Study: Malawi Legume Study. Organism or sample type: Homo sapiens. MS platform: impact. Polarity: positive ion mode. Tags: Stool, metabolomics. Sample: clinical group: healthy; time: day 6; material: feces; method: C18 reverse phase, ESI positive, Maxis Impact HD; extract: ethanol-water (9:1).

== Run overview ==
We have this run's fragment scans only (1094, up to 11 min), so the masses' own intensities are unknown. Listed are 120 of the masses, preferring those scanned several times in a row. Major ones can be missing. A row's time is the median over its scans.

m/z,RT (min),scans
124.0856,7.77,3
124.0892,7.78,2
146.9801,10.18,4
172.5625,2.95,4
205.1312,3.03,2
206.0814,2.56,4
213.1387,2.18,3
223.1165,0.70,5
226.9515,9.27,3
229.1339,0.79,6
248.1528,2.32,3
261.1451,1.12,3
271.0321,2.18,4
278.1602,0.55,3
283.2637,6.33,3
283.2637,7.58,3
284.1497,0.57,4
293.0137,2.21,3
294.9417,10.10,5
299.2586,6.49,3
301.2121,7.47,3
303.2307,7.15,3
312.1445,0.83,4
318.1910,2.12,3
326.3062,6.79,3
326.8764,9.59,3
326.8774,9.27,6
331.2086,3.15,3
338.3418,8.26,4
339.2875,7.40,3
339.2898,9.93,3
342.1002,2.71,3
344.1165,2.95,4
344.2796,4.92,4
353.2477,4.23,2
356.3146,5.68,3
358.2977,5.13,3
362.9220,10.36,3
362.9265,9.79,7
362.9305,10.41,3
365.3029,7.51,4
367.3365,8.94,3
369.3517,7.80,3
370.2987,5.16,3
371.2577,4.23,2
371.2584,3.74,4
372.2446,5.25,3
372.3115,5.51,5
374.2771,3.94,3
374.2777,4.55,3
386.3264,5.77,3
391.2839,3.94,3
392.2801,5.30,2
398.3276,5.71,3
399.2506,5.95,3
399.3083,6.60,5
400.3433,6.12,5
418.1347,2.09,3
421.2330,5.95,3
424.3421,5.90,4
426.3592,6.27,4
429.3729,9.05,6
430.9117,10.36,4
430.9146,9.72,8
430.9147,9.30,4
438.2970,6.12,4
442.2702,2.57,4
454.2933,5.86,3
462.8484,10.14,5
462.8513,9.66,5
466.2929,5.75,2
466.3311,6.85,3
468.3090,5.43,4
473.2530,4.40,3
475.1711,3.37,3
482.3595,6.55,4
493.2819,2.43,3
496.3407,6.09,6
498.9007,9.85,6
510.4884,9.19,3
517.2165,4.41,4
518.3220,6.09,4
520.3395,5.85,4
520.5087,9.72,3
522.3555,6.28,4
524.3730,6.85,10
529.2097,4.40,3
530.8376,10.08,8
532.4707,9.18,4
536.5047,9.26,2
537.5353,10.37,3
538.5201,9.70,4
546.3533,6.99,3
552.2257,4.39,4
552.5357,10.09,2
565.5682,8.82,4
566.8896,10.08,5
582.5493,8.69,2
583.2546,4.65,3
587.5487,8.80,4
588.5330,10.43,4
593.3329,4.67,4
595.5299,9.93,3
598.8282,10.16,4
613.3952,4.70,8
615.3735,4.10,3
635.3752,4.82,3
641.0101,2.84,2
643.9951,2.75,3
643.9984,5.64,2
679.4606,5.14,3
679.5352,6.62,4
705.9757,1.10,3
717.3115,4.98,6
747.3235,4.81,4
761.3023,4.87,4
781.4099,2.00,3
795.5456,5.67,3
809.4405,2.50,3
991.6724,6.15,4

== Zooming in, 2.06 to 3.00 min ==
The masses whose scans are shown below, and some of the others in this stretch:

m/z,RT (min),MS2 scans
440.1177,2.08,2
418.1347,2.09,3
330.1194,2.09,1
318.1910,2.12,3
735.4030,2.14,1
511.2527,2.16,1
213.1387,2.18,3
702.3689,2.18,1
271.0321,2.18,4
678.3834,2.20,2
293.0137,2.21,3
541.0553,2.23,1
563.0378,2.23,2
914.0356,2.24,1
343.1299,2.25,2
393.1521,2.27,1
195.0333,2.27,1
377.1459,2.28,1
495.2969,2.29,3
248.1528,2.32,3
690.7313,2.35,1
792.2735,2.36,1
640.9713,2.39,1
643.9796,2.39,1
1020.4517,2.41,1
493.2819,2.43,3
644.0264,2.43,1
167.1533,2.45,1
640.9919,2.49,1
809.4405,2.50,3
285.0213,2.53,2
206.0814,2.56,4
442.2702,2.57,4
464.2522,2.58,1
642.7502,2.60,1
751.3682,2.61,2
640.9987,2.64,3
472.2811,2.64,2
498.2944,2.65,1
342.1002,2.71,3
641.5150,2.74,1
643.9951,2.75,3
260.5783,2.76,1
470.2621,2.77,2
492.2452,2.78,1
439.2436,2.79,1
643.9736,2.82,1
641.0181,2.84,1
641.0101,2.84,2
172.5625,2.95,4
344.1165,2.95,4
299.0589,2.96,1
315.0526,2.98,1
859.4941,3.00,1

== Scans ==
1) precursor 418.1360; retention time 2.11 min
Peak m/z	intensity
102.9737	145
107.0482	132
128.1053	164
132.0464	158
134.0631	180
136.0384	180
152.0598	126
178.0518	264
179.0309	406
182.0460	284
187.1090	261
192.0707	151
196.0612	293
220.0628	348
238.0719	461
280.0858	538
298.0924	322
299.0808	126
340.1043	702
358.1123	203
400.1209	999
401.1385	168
Tentative composition C17H24NO11+. A better scan would help confirm this.

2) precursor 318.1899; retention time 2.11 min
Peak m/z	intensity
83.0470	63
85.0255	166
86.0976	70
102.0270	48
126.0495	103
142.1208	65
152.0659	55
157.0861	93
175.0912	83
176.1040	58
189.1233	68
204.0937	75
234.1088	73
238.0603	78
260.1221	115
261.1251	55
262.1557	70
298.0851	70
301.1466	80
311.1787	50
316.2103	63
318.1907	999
Tentative composition C15H28NO6+. A better scan would help confirm this.

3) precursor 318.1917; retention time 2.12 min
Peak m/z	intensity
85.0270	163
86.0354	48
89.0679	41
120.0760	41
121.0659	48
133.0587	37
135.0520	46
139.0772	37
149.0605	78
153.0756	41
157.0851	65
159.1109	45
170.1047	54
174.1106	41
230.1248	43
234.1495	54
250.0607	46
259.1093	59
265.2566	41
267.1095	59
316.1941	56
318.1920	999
Composition C15H28NO6+; not identified further. A better scan would help confirm this.

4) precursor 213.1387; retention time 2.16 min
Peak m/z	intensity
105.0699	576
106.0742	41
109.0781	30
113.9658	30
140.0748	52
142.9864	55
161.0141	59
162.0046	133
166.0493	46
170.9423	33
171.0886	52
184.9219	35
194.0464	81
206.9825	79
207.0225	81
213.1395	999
Likely formula C14H16N2 ([M+H]+, ion C14H17N2+). Confidence 0.75.
Chance of each structure for C14H17N2 [M]+:
4-methyl-1-[(2-methylphenyl)methyl]pyridin-1-ium-2-amine, Cc1cc[n+](Cc2ccccc2C)c(N)c1 (0.13)
3-methyl-1-[(3-methylphenyl)methyl]pyridin-1-ium-2-amine, Cc1cccc(C[n+]2cccc(C)c2N)c1 (0.12)
4-methyl-1-[(3-methylphenyl)methyl]pyridin-1-ium-2-amine, Cc1cccc(C[n+]2ccc(C)cc2N)c1 (0.11)
3-methyl-1-[(2-methylphenyl)methyl]pyridin-1-ium-2-amine, Cc1ccccc1C[n+]1cccc(C)c1N (0.10)
something else (0.54)
Assigned peaks:
105.0699 C8H9+
213.1395 precursor

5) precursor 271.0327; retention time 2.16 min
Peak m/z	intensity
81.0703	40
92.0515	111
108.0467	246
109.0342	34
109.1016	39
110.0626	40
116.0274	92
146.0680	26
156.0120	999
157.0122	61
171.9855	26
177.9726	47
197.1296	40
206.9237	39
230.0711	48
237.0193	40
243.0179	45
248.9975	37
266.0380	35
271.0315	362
Tentatively sulfamethizole, Cc1nnc(NS(=O)(=O)c2ccc(N)cc2)s1 (C9H10N4O2S2, [M+H]+). A better scan would help confirm this. Confidence 0.52.
Chance of each structure for C9H10N4O2S2 [M+H]+:
sulfamethizole, Cc1nnc(NS(=O)(=O)c2ccc(N)cc2)s1 (0.52)
something else (0.48)
Assigned peaks:
81.0703 C6H9+
116.0274 C3H6N3S+
156.0120 C6H6NO2S+
177.9726 C3H4N3O2S2+
271.0315 precursor

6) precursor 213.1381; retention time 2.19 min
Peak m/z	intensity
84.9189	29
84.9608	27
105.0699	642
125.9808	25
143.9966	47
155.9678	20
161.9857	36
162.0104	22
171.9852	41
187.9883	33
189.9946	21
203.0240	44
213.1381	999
Composition C14H17N2+; not identified further. A better scan would help confirm this. Confidence 0.97.
Chance of each structure for C14H17N2 [M]+:
3-methyl-1-[(3-methylphenyl)methyl]pyridin-1-ium-2-amine, Cc1cccc(C[n+]2cccc(C)c2N)c1 (0.15)
4-methyl-1-[(3-methylphenyl)methyl]pyridin-1-ium-2-amine, Cc1cccc(C[n+]2ccc(C)cc2N)c1 (0.15)
5-methyl-1-[(3-methylphenyl)methyl]pyridin-1-ium-2-amine, Cc1cccc(C[n+]2cc(C)ccc2N)c1 (0.11)
something else (0.59)
Assigned peaks:
105.0699 C8H9+
213.1381 precursor

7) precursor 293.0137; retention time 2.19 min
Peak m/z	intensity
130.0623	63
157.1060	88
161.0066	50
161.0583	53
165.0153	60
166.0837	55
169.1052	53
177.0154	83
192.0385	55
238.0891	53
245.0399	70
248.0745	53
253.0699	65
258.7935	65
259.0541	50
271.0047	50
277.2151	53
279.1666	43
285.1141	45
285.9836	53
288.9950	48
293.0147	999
Comes out with scan 5, and together they fit one molecule, C9H10N4O2S2, as [M+H]+ there and [M+Na]+ here. The ion is then C9H10N4NaO2S2+.

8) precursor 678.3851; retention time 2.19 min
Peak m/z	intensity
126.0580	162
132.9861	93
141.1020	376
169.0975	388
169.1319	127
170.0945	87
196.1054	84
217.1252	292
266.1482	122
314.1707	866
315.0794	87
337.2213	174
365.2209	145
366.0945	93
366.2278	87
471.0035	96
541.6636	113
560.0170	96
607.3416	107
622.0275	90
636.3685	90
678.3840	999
Likely formula C32H51N7O9 ([M+H]+, ion C32H52N7O9+). A better scan would help confirm this. Confidence 0.81.
Chance of each structure for C32H51N7O9 [M+H]+:
CC(N)C(=O)N1CCCC1C(=O)N1CCCC1C(=O)NC(C(=O)N1CCCC1C(=O)N1CCCC1C(=O)NC(C(=O)O)C(C)O)C(C)C (in silico) (0.16)
something else (0.84)
Assigned peaks:
141.1020 C7H13N2O+
169.0975 C8H13N2O2+
266.1482 C11H18N6O2+•
365.2209 C23H29N2O2+
366.0945 C16H12N7O4+
607.3416 C29H47N6O8+
636.3685 C30H50N7O8+
678.3840 precursor

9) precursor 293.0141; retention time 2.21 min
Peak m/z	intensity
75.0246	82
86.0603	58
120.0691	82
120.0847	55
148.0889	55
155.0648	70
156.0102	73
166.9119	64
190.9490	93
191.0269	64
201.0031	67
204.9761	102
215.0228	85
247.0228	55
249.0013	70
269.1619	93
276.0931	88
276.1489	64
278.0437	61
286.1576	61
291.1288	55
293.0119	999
Elutes with scan 5, and the two masses fit one molecule, C9H10N4O2S2, as [M+H]+ there and [M+Na]+ here. The ion is then C9H10N4NaO2S2+.

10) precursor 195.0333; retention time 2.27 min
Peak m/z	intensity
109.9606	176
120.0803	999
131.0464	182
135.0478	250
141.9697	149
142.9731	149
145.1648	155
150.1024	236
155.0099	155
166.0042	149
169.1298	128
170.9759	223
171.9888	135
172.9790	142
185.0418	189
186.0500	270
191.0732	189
No confident formula. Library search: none.

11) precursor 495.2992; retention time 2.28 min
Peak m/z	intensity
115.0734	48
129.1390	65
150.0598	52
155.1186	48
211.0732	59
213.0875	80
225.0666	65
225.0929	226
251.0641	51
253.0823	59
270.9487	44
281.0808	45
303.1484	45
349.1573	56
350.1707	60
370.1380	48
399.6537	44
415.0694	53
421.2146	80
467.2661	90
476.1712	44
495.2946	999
Composition C28H39N4O4+; not identified further. A better scan would help confirm this.

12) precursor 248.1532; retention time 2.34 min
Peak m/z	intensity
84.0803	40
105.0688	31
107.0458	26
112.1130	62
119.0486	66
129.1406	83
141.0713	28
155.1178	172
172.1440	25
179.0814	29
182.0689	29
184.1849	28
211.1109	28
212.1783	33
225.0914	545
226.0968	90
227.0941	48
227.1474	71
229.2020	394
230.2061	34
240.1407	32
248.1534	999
By mass alone: 155.1178 C8H15N2O+, 84.0803 C5H10N+. No confident formula. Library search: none.

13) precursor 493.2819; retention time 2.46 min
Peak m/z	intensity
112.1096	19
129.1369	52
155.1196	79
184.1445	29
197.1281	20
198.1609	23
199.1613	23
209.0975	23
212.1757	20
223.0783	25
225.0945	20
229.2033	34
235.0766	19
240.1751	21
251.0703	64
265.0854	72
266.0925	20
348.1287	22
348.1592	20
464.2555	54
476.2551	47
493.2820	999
Composition C28H37N4O4+; not identified further. A better scan would help confirm this.

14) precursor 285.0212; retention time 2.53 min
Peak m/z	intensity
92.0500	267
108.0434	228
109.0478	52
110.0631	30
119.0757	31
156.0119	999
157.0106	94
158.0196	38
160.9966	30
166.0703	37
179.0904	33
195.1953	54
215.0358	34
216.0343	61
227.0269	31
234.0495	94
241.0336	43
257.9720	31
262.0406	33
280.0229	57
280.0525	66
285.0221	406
Tentatively Sulfaclozine, Nc1ccc(S(=O)(=O)Nc2cncc(Cl)n2)cc1 (C10H9ClN4O2S, [M+H]+). A better scan would help confirm this. Confidence 0.54.
Chance of each structure for C10H9ClN4O2S [M+H]+:
Sulfaclozine, Nc1ccc(S(=O)(=O)Nc2cncc(Cl)n2)cc1 (0.54)
Sulfachloropyridazine, Nc1ccc(S(=O)(=O)Nc2ccc(Cl)nn2)cc1 (0.32)
sulfachlorpyrazine, Nc1ccc(S(=O)(=O)Nc2cnc(Cl)cn2)cc1 (0.03)
something else (0.11)
Assigned peaks:
92.0500 C6H6N+
108.0434 C6H6NO+
156.0119 C6H6NO2S+
285.0221 precursor

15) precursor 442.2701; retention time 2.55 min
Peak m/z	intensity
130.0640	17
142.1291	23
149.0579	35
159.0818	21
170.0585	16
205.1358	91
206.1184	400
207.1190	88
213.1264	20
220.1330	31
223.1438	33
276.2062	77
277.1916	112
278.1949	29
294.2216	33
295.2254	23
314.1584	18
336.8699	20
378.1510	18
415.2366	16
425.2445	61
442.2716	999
Tentative composition C25H36N3O4+. A better scan would help confirm this.

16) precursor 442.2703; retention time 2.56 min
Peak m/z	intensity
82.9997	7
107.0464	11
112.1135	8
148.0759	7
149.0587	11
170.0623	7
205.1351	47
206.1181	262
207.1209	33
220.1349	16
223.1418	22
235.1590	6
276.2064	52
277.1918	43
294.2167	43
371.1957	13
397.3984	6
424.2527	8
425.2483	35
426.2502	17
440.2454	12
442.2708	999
Likely formula C25H35N3O4 ([M+H]+, ion C25H36N3O4+). Confidence 0.86.
Chance of each structure for C25H35N3O4 [M+H]+:
NCCCCN(CCCNC(=O)CCc1ccc(O)cc1)C(=O)CCc1ccc(O)cc1 (in silico) (0.11)
O=C(CCc1ccc(O)cc1)NCCCCNCCCNC(=O)CCc1ccc(O)cc1 (in silico) (0.05)
something else (0.84)
Assigned peaks:
149.0587 C9H9O2+
206.1181 C12H16NO2+
276.2064 C16H26N3O+
277.1918 C16H25N2O2+
294.2167 C16H28N3O2+
371.1957 C21H27N2O4+
442.2708 precursor

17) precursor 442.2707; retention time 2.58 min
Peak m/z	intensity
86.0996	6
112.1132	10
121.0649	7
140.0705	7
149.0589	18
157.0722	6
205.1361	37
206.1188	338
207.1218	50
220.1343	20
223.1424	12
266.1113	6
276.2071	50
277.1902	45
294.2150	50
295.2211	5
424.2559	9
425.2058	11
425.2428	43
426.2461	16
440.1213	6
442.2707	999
Tentative composition C25H36N3O4+. A better scan would help confirm this.

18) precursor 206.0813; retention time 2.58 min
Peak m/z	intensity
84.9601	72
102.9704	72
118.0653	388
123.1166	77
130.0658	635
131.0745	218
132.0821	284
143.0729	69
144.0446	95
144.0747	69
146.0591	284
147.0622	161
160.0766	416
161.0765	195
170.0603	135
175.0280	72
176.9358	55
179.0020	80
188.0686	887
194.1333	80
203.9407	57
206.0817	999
Composition C11H12NO3+; not identified further. A better scan would help confirm this.

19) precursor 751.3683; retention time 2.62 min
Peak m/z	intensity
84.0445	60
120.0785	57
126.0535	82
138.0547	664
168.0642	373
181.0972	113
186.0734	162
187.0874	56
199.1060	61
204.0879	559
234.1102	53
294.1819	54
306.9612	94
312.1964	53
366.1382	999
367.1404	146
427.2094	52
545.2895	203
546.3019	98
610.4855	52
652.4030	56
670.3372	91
By mass alone: 138.0547 C7H8NO2+, 84.0445 C4H6NO+. No confident formula. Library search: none.

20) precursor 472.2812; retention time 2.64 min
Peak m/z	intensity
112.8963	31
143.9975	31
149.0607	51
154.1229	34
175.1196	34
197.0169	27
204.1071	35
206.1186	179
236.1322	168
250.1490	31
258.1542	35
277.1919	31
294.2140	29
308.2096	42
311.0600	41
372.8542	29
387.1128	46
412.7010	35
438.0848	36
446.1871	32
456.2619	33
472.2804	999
Composition C26H38N3O5+; not identified further. A better scan would help confirm this.

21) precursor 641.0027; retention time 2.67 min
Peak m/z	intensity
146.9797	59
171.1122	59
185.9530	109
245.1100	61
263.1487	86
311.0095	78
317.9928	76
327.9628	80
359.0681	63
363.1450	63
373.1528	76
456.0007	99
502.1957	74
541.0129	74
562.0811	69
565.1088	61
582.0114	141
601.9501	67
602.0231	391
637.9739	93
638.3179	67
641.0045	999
No confident formula. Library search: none.

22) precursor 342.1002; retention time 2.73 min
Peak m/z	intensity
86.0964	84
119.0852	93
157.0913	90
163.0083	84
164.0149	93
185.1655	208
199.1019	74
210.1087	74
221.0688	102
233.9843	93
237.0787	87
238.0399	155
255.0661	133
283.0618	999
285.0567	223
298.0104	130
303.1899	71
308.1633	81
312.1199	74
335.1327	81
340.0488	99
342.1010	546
By mass alone: 119.0852 C9H11+, 86.0964 C5H12N+. No confident formula. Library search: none.

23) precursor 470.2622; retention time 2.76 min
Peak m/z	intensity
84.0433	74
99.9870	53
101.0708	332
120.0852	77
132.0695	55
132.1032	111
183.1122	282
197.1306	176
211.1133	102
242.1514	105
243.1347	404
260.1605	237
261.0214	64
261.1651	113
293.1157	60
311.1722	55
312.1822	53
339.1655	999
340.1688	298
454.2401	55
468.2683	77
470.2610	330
Tentative composition C21H36N5O7+. A better scan would help confirm this. Confidence 0.79.
Assigned peaks:
101.0708 C4H9N2O+
183.1122 C9H15N2O2+
260.1605 C11H22N3O4+
339.1655 C15H23N4O5+
470.2610 precursor

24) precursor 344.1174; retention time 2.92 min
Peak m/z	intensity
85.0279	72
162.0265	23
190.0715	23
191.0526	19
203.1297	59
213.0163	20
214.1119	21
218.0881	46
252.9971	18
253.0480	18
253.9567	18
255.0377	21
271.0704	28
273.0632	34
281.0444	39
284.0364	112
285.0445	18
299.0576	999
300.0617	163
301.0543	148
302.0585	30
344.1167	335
Reads as metal adduct ion. Confidence 0.67.

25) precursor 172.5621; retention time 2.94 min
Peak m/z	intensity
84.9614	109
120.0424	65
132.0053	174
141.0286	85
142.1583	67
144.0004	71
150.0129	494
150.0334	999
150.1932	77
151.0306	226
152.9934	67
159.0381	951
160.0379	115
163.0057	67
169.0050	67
No confident formula. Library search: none.

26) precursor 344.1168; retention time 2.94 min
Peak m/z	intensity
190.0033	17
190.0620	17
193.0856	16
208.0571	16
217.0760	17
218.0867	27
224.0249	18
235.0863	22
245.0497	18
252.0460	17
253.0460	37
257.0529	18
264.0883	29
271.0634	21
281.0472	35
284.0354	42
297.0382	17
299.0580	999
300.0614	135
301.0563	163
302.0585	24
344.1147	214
Reads as metal adduct ion. Confidence 0.67.

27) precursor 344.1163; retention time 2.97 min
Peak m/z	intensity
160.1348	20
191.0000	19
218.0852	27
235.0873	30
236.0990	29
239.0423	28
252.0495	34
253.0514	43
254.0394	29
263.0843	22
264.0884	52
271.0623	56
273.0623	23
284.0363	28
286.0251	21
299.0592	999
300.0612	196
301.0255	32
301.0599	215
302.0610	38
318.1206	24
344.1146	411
Reads as metal adduct ion. Confidence 0.67.

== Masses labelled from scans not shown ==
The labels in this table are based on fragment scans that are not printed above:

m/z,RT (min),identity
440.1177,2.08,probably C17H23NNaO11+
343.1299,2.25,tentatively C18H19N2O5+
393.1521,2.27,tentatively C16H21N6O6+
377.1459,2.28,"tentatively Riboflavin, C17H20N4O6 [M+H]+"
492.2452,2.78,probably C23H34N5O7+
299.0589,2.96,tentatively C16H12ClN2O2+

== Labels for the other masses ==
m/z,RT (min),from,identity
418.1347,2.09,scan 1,tentatively C17H24NO11+
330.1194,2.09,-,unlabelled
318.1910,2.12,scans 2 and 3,tentatively C15H28NO6+
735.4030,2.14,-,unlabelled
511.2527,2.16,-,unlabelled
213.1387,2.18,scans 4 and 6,probably C14H16N2 [M+H]+
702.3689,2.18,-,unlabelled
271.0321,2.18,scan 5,"tentatively sulfamethizole, C9H10N4O2S2 [M+H]+, often an added standard"
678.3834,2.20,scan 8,probably C32H51N7O9 [M+H]+
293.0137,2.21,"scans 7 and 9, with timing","probably [M+Na]+ of the molecule that gives 271.0321 (tentatively sulfamethizole), often an added standard"
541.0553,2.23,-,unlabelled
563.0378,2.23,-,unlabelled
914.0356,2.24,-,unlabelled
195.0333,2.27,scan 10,unlabelled
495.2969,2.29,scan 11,probably C28H39N4O4+
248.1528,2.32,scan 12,unlabelled
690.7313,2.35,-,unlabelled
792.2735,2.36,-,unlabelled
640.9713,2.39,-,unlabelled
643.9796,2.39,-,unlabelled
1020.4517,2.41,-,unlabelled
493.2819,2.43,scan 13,probably C28H37N4O4+
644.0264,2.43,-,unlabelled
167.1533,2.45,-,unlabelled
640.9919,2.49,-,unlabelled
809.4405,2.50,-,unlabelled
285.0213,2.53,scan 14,"tentatively Sulfaclozine, C10H9ClN4O2S [M+H]+, often an added standard"
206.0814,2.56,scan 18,probably C11H12NO3+
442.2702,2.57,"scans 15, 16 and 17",probably C25H35N3O4 [M+H]+
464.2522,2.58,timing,probably [M+Na]+ of the molecule that gives 442.2702 (C25H35N3O4)
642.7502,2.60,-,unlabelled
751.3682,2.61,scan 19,unlabelled
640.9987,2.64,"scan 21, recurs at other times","unlabelled (perhaps background, or a peak's tail)"
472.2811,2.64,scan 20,probably C26H38N3O5+
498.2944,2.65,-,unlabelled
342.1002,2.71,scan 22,unlabelled
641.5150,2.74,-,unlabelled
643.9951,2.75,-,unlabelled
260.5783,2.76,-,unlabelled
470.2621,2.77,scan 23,tentatively C21H36N5O7+
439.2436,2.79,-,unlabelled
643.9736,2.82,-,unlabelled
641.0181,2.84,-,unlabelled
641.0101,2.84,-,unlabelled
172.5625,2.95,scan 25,unlabelled
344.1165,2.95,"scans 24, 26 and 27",probably a metal adduct ion
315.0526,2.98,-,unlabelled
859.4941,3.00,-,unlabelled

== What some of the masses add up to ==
- At 2.18 min, 2 masses probably come from one molecule, tentatively sulfamethizole (C9H10N4O2S2), often an added standard: 271.0321 [M+H]+ and 293.0137 [M+Na]+.
- At 2.57 min, 2 masses probably come from one molecule, C25H35N3O4: 442.2702 [M+H]+ and 464.2522 [M+Na]+.